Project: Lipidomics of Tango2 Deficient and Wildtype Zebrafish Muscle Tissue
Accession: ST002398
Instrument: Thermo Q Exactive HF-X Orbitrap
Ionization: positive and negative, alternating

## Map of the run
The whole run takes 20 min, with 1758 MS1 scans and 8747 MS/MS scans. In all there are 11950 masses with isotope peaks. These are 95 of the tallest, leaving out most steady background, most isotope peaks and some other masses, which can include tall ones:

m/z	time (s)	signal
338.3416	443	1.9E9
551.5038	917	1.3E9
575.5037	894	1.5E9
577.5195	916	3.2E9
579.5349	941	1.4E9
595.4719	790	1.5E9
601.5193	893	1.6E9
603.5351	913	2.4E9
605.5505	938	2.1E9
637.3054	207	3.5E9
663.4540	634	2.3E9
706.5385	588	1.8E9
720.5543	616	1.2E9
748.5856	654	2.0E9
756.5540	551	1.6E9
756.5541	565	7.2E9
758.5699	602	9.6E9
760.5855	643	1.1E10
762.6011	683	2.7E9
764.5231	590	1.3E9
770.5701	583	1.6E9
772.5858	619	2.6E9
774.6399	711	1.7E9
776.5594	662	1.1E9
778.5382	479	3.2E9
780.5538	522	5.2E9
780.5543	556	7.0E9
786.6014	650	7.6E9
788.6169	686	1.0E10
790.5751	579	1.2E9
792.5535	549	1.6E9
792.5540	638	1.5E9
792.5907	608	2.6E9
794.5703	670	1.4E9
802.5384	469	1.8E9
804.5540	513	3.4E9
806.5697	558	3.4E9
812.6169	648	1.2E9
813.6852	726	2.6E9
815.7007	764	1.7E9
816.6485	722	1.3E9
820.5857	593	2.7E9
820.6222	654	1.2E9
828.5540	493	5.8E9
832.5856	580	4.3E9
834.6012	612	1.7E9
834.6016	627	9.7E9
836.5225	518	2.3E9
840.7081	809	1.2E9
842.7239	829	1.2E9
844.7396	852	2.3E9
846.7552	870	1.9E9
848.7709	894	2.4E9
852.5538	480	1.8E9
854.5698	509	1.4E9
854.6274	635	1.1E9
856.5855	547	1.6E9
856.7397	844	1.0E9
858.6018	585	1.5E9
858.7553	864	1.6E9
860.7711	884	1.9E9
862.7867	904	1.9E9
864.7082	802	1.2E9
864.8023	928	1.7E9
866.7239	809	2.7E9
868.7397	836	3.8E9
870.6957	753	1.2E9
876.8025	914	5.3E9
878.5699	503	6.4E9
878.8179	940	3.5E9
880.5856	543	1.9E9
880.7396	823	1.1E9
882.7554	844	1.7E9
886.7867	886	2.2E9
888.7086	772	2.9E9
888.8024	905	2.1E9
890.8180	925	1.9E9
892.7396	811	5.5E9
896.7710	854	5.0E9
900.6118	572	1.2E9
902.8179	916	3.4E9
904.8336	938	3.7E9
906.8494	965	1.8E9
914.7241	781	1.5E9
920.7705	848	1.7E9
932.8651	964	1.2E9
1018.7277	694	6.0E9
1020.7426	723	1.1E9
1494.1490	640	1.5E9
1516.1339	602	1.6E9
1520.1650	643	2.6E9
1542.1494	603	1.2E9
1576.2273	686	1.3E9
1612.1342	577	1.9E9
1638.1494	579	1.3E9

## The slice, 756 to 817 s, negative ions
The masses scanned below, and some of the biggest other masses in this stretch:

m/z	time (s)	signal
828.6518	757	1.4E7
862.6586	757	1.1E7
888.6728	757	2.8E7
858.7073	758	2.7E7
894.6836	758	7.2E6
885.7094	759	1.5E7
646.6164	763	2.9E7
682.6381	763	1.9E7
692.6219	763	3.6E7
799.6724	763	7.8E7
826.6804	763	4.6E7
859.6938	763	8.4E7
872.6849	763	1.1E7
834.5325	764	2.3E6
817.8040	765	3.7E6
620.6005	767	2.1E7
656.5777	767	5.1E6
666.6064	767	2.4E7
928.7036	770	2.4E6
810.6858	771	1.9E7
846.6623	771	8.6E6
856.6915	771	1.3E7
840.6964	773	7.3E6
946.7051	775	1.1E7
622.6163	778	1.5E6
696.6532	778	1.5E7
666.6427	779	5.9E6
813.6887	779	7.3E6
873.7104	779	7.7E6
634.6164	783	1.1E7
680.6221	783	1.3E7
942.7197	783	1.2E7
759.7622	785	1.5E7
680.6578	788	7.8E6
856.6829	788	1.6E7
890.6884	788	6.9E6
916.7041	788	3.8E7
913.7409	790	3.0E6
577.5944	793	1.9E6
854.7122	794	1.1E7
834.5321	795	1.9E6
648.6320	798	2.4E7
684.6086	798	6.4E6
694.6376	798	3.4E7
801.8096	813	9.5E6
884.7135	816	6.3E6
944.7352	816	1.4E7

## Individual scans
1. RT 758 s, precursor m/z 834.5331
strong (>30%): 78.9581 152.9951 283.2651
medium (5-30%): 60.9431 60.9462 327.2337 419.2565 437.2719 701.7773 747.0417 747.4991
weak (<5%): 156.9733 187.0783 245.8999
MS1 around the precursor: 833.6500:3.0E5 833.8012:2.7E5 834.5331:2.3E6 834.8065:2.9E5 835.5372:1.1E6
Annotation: PS 18:0_22:6, C46H78NO10P, [M-H]-; phosphatidylserine by its class-specific fragments. Chain lengths come from the fragments; sn-positions and double-bond positions are open.
Fragment ions:
m/z 747.4991 C43H72O8P-
m/z 437.2719 C28H37O4-
m/z 327.2337 C22H31O2-
m/z 283.2651 C18H35O2-

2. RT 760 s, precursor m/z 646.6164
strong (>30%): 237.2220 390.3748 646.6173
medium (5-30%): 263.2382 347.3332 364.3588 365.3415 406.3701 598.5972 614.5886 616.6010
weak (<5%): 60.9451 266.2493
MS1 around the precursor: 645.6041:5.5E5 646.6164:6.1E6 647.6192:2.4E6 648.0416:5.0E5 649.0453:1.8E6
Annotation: Composition C42H80NO3-; not identified further. Confidence 1.00. Likely class: Sphingolipids.
Fragment ions:
m/z 646.6173 C42H80NO3- precursor
m/z 598.5972 C41H76NO-
m/z 406.3701 C26H48NO2-
m/z 390.3748 C26H48NO-
m/z 347.3332 C24H43O-
m/z 266.2493 C17H32NO-

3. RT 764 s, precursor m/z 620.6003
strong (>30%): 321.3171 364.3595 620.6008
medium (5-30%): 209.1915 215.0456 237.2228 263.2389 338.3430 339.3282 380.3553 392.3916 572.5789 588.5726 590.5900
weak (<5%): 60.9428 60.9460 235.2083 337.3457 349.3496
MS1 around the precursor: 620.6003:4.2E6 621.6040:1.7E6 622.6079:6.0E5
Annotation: C40H79NO3, [M-H]-: Cer 40:1;O2 or an isomer (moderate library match). Class: ceramide.
Fragment ions:
m/z 620.6008 C40H78NO3- precursor
m/z 590.5900 C39H76NO2-
m/z 572.5789 C39H74NO-
m/z 392.3916 C26H50NO-
m/z 380.3553 C24H46NO2-
m/z 364.3595 C24H46NO-
m/z 349.3496 C24H45O-
m/z 339.3282 C22H43O2-
m/z 321.3171 C22H41O-
m/z 263.2389 C18H31O-
m/z 237.2228 C16H29O-
m/z 235.2083 C16H27O-
m/z 209.1915 C14H25O-

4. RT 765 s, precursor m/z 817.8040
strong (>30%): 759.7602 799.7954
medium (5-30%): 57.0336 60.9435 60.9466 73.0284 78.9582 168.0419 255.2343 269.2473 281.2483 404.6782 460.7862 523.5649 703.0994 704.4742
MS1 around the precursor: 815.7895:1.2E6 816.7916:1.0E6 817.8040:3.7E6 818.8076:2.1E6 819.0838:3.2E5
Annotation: Mass differences fit H2O to 799.7954. Fragments with one fitting formula: 168.0419 C6H6N3O3-. Formula: undetermined. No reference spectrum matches.

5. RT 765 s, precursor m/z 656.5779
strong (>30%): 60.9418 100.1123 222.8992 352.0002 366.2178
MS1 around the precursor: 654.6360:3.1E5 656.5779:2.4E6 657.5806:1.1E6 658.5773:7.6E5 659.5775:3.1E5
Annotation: Appears at about the same time as scan 3, and the two masses fit one molecule, C40H79NO3, as [M-H]- there and [M+Cl]- here. The ion is then C40H79ClNO3-.

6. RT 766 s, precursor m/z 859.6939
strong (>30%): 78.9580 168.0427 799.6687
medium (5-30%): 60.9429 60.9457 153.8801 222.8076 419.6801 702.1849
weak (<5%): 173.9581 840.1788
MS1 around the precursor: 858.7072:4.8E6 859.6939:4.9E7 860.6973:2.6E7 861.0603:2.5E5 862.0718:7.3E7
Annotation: [M+HCOO]- of SM 42:1;O2, C47H95N2O6P (rule-based lipid annotation).
Fragment ions:
m/z 168.0427 C8H8O4-•

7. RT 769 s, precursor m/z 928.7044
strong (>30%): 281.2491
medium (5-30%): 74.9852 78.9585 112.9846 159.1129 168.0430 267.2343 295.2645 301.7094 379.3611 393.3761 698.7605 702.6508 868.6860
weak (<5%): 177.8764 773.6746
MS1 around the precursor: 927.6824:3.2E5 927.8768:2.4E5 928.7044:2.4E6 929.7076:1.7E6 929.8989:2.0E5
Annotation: The fragments point to phosphatidylcholine: PC 18:1_25:1, C51H98NO8P, [M+HCOO]-. Double-bond positions are not determined.
Fragment ions:
m/z 868.6860 C50H95NO8P-
m/z 698.7605 C49H96N-
m/z 393.3761 C26H49O2-
m/z 379.3611 C25H47O2-
m/z 281.2491 C18H33O2-
m/z 267.2343 C17H31O2-
m/z 168.0430 C4H11NO4P-
m/z 78.9585 O3P-

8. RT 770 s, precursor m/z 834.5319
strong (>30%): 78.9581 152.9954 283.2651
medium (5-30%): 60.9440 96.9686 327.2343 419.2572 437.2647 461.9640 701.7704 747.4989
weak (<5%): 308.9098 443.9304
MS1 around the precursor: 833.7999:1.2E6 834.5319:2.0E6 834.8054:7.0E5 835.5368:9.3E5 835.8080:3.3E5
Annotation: The fragments point to phosphatidylserine: PS 18:0_22:6, C46H78NO10P, [M-H]-.
Fragment ions:
m/z 747.4989 C43H72O8P-
m/z 419.2572 C21H40O6P-
m/z 327.2343 C22H31O2-
m/z 283.2651 C18H35O2-

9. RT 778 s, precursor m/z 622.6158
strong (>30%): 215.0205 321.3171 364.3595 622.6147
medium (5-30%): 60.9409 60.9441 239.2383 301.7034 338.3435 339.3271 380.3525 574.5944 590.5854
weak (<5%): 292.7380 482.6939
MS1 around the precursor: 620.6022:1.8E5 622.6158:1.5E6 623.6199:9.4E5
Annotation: Ion C40H80NO3-, likely [M-H]- of C40H81NO3; structure open. Confidence 0.95.
Fragment ions:
m/z 622.6147 C40H80NO3- precursor
m/z 574.5944 C39H76NO-
m/z 364.3595 C24H46NO-
m/z 339.3271 C22H43O2-
m/z 338.3435 C22H44NO-
m/z 321.3171 C22H41O-
m/z 239.2383 C16H31O-

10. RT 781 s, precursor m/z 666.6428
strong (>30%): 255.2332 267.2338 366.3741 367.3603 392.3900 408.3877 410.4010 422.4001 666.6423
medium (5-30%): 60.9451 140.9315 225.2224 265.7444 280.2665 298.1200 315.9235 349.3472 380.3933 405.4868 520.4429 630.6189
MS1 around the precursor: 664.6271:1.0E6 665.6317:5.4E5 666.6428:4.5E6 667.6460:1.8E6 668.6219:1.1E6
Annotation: Ion C42H84NO4-, likely [M-H]- of C42H85NO4; structure open. Confidence 0.95. Likely class: Sphingolipids.
Fragment ions:
m/z 666.6423 C42H84NO4- precursor
m/z 410.4010 C26H52NO2-
m/z 408.3877 C26H50NO2-
m/z 367.3603 C24H47O2-
m/z 280.2665 C18H34NO-
m/z 267.2338 C17H31O2-
m/z 255.2332 C16H31O2-
m/z 225.2224 C15H29O-

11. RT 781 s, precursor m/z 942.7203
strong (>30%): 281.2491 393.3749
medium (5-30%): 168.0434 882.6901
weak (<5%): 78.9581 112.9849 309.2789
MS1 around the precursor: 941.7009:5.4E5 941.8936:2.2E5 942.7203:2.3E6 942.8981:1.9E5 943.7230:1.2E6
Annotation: Ion C53H101NO10P-, likely [M+HCOO]- of C52H100NO8P; structure open. Confidence 0.95. Likely class: Glycerophospholipids.
Fragment ions:
m/z 393.3749 C26H49O2-
m/z 281.2491 C18H33O2-
m/z 168.0434 C4H11NO4P-

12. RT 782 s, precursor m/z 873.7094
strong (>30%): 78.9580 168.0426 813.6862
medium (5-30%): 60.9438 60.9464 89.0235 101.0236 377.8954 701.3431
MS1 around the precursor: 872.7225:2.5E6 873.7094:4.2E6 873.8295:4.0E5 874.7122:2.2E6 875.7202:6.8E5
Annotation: sphingomyelin; SM 43:1;O2; C48H97N2O6P; [M+HCOO]-.
Fragment ions:
m/z 813.6862 C47H94N2O6P-
m/z 168.0426 C8H8O4-•

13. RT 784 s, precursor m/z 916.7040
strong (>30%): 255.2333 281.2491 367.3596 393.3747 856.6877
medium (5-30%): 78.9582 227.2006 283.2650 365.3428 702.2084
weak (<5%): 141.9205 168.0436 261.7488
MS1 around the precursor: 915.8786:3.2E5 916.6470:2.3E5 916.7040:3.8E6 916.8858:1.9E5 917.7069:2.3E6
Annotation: Fragments are those of a phosphatidylcholine. Mass fits PC 42:1, C50H98NO8P, as [M+HCOO]-.
Fragment ions:
m/z 393.3747 C26H49O2-
m/z 367.3596 C24H47O2-
m/z 283.2650 C18H35O2-
m/z 281.2491 C18H33O2-
m/z 255.2333 C16H31O2-
m/z 168.0436 C4H11NO4P-

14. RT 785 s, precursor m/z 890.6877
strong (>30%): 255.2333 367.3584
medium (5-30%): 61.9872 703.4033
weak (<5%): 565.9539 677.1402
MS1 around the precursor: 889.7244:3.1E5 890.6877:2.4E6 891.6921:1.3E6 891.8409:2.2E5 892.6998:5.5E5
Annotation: Level 3: PC 16:0_24:0 | C48H96NO8P | [M+HCOO]-.
Fragment ions:
m/z 255.2333 C16H31O2-

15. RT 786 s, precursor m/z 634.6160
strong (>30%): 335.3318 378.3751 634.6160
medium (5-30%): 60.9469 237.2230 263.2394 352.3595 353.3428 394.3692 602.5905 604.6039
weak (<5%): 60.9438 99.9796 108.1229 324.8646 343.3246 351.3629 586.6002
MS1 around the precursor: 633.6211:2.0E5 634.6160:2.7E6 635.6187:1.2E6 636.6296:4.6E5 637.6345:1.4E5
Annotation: Ion C41H80NO3-, likely [M-H]- of C41H81NO3; structure open. Confidence 0.98. Likely class: Sphingolipids.
Fragment ions:
m/z 634.6160 C41H80NO3- precursor
m/z 602.5905 C40H76NO2-
m/z 378.3751 C25H48NO-
m/z 353.3428 C23H45O2-
m/z 352.3595 C23H46NO-
m/z 263.2394 C18H31O-
m/z 237.2230 C16H29O-

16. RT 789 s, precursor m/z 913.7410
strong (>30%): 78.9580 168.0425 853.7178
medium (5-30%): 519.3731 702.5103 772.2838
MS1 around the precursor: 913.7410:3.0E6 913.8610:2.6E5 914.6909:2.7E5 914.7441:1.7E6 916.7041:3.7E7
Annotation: Fragments are those of a sphingomyelin. Mass fits SM 46:2;O2, C51H101N2O6P, as [M+HCOO]-.
Fragment ions:
m/z 853.7178 C50H98N2O6P-
m/z 702.5103 C38H73NO8P-

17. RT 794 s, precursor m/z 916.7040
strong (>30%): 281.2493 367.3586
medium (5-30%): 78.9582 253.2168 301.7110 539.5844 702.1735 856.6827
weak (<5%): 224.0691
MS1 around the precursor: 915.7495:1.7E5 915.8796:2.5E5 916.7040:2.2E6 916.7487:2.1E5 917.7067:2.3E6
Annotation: [M+HCOO]- of PC 18:1_24:0, C50H98NO8P (rule-based lipid annotation). Double-bond positions are not determined.
Fragment ions:
m/z 856.6827 C49H95NO8P-
m/z 367.3586 C24H47O2-
m/z 281.2493 C18H33O2-

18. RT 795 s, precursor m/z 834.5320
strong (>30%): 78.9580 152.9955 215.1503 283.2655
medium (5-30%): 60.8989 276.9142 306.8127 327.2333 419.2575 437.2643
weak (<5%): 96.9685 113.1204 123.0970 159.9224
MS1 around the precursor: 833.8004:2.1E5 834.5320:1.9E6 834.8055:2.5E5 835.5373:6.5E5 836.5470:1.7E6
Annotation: Tentative composition C46H77NO10P-.

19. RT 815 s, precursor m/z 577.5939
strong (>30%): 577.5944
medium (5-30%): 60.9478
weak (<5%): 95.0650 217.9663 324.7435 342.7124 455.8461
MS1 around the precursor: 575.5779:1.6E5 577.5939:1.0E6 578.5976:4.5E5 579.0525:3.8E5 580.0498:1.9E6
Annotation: Reads as inorganic or metal-containing ion. Confidence 0.65.

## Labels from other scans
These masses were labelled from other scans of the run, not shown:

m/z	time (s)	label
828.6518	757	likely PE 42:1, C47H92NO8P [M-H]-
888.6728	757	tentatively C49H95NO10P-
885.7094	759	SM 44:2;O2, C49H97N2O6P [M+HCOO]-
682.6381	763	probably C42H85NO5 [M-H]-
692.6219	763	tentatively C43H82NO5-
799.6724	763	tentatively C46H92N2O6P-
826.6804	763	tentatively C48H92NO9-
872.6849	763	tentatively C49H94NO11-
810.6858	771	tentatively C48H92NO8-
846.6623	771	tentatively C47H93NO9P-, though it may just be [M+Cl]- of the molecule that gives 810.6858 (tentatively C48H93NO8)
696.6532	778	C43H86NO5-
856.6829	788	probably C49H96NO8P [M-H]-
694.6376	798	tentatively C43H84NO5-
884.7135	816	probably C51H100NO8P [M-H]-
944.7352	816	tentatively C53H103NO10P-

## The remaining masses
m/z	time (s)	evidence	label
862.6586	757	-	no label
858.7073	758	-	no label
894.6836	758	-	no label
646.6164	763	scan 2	C42H80NO3-
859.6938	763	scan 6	SM 42:1;O2, C47H95N2O6P [M+HCOO]-
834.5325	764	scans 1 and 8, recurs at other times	PS 18:0_22:6, C46H78NO10P [M-H]- (perhaps background, or a peak's tail)
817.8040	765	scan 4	no label
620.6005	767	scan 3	tentatively Cer 40:1;O2 or an isomer, C40H79NO3 [M-H]-
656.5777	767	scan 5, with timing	probably [M+Cl]- of the molecule that gives 620.6005 (tentatively Cer 40:1;O2 or an isomer)
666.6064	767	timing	probably [M+HCOO]- of the molecule that gives 620.6005 (tentatively Cer 40:1;O2 or an isomer)
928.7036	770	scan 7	PC 18:1_25:1, C51H98NO8P [M+HCOO]-
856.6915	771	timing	probably [M+HCOO]- of the molecule that gives 810.6858 (tentatively C48H93NO8)
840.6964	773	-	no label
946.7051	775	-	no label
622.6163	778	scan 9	probably C40H81NO3 [M-H]-
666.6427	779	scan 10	probably C42H85NO4 [M-H]-
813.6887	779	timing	probably an in-source fragment of the molecule that gives 873.7104 (SM 43:1;O2)
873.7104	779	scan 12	SM 43:1;O2, C48H97N2O6P [M+HCOO]-
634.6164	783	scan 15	probably C41H81NO3 [M-H]-
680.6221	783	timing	probably [M+HCOO]- of the molecule that gives 634.6164 (C41H81NO3)
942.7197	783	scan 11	probably C52H100NO8P [M+HCOO]-
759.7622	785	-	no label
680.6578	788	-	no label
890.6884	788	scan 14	PC 16:0_24:0, C48H96NO8P [M+HCOO]-
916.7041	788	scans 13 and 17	PC 42:1, C50H98NO8P [M+HCOO]-
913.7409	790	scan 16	SM 46:2;O2, C51H101N2O6P [M+HCOO]-
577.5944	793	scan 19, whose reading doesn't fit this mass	no label
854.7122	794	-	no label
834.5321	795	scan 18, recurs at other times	tentatively C46H77NO10P- (perhaps background, or a peak's tail)
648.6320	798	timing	probably [M-H]- of the molecule that gives 694.6376 (tentatively C42H83NO3)
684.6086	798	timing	probably [M+Cl]- of the molecule that gives 694.6376 (tentatively C42H83NO3)
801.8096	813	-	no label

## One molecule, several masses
- At 767 s, 3 masses probably come from one molecule, tentatively Cer 40:1;O2 or an isomer (C40H79NO3): 620.6005 [M-H]-, 666.6064 [M+HCOO]- and 656.5777 [M+Cl]-.
- At 771 s, 2 masses probably come from one molecule, C48H93NO8: 810.6858 [M-H]- and 856.6915 [M+HCOO]-.
- At 779 s, 2 masses probably come from one molecule, SM 43:1;O2 (C48H97N2O6P): 873.7104 [M+HCOO]- and 813.6887 fragment.
- At 783 s, 2 masses probably come from one molecule, C41H81NO3: 634.6164 [M-H]- and 680.6221 [M+HCOO]-.
- At 798 s, 3 masses probably come from one molecule, C42H83NO3: 694.6376 [M+HCOO]-, 648.6320 [M-H]- and 684.6086 [M+Cl]-.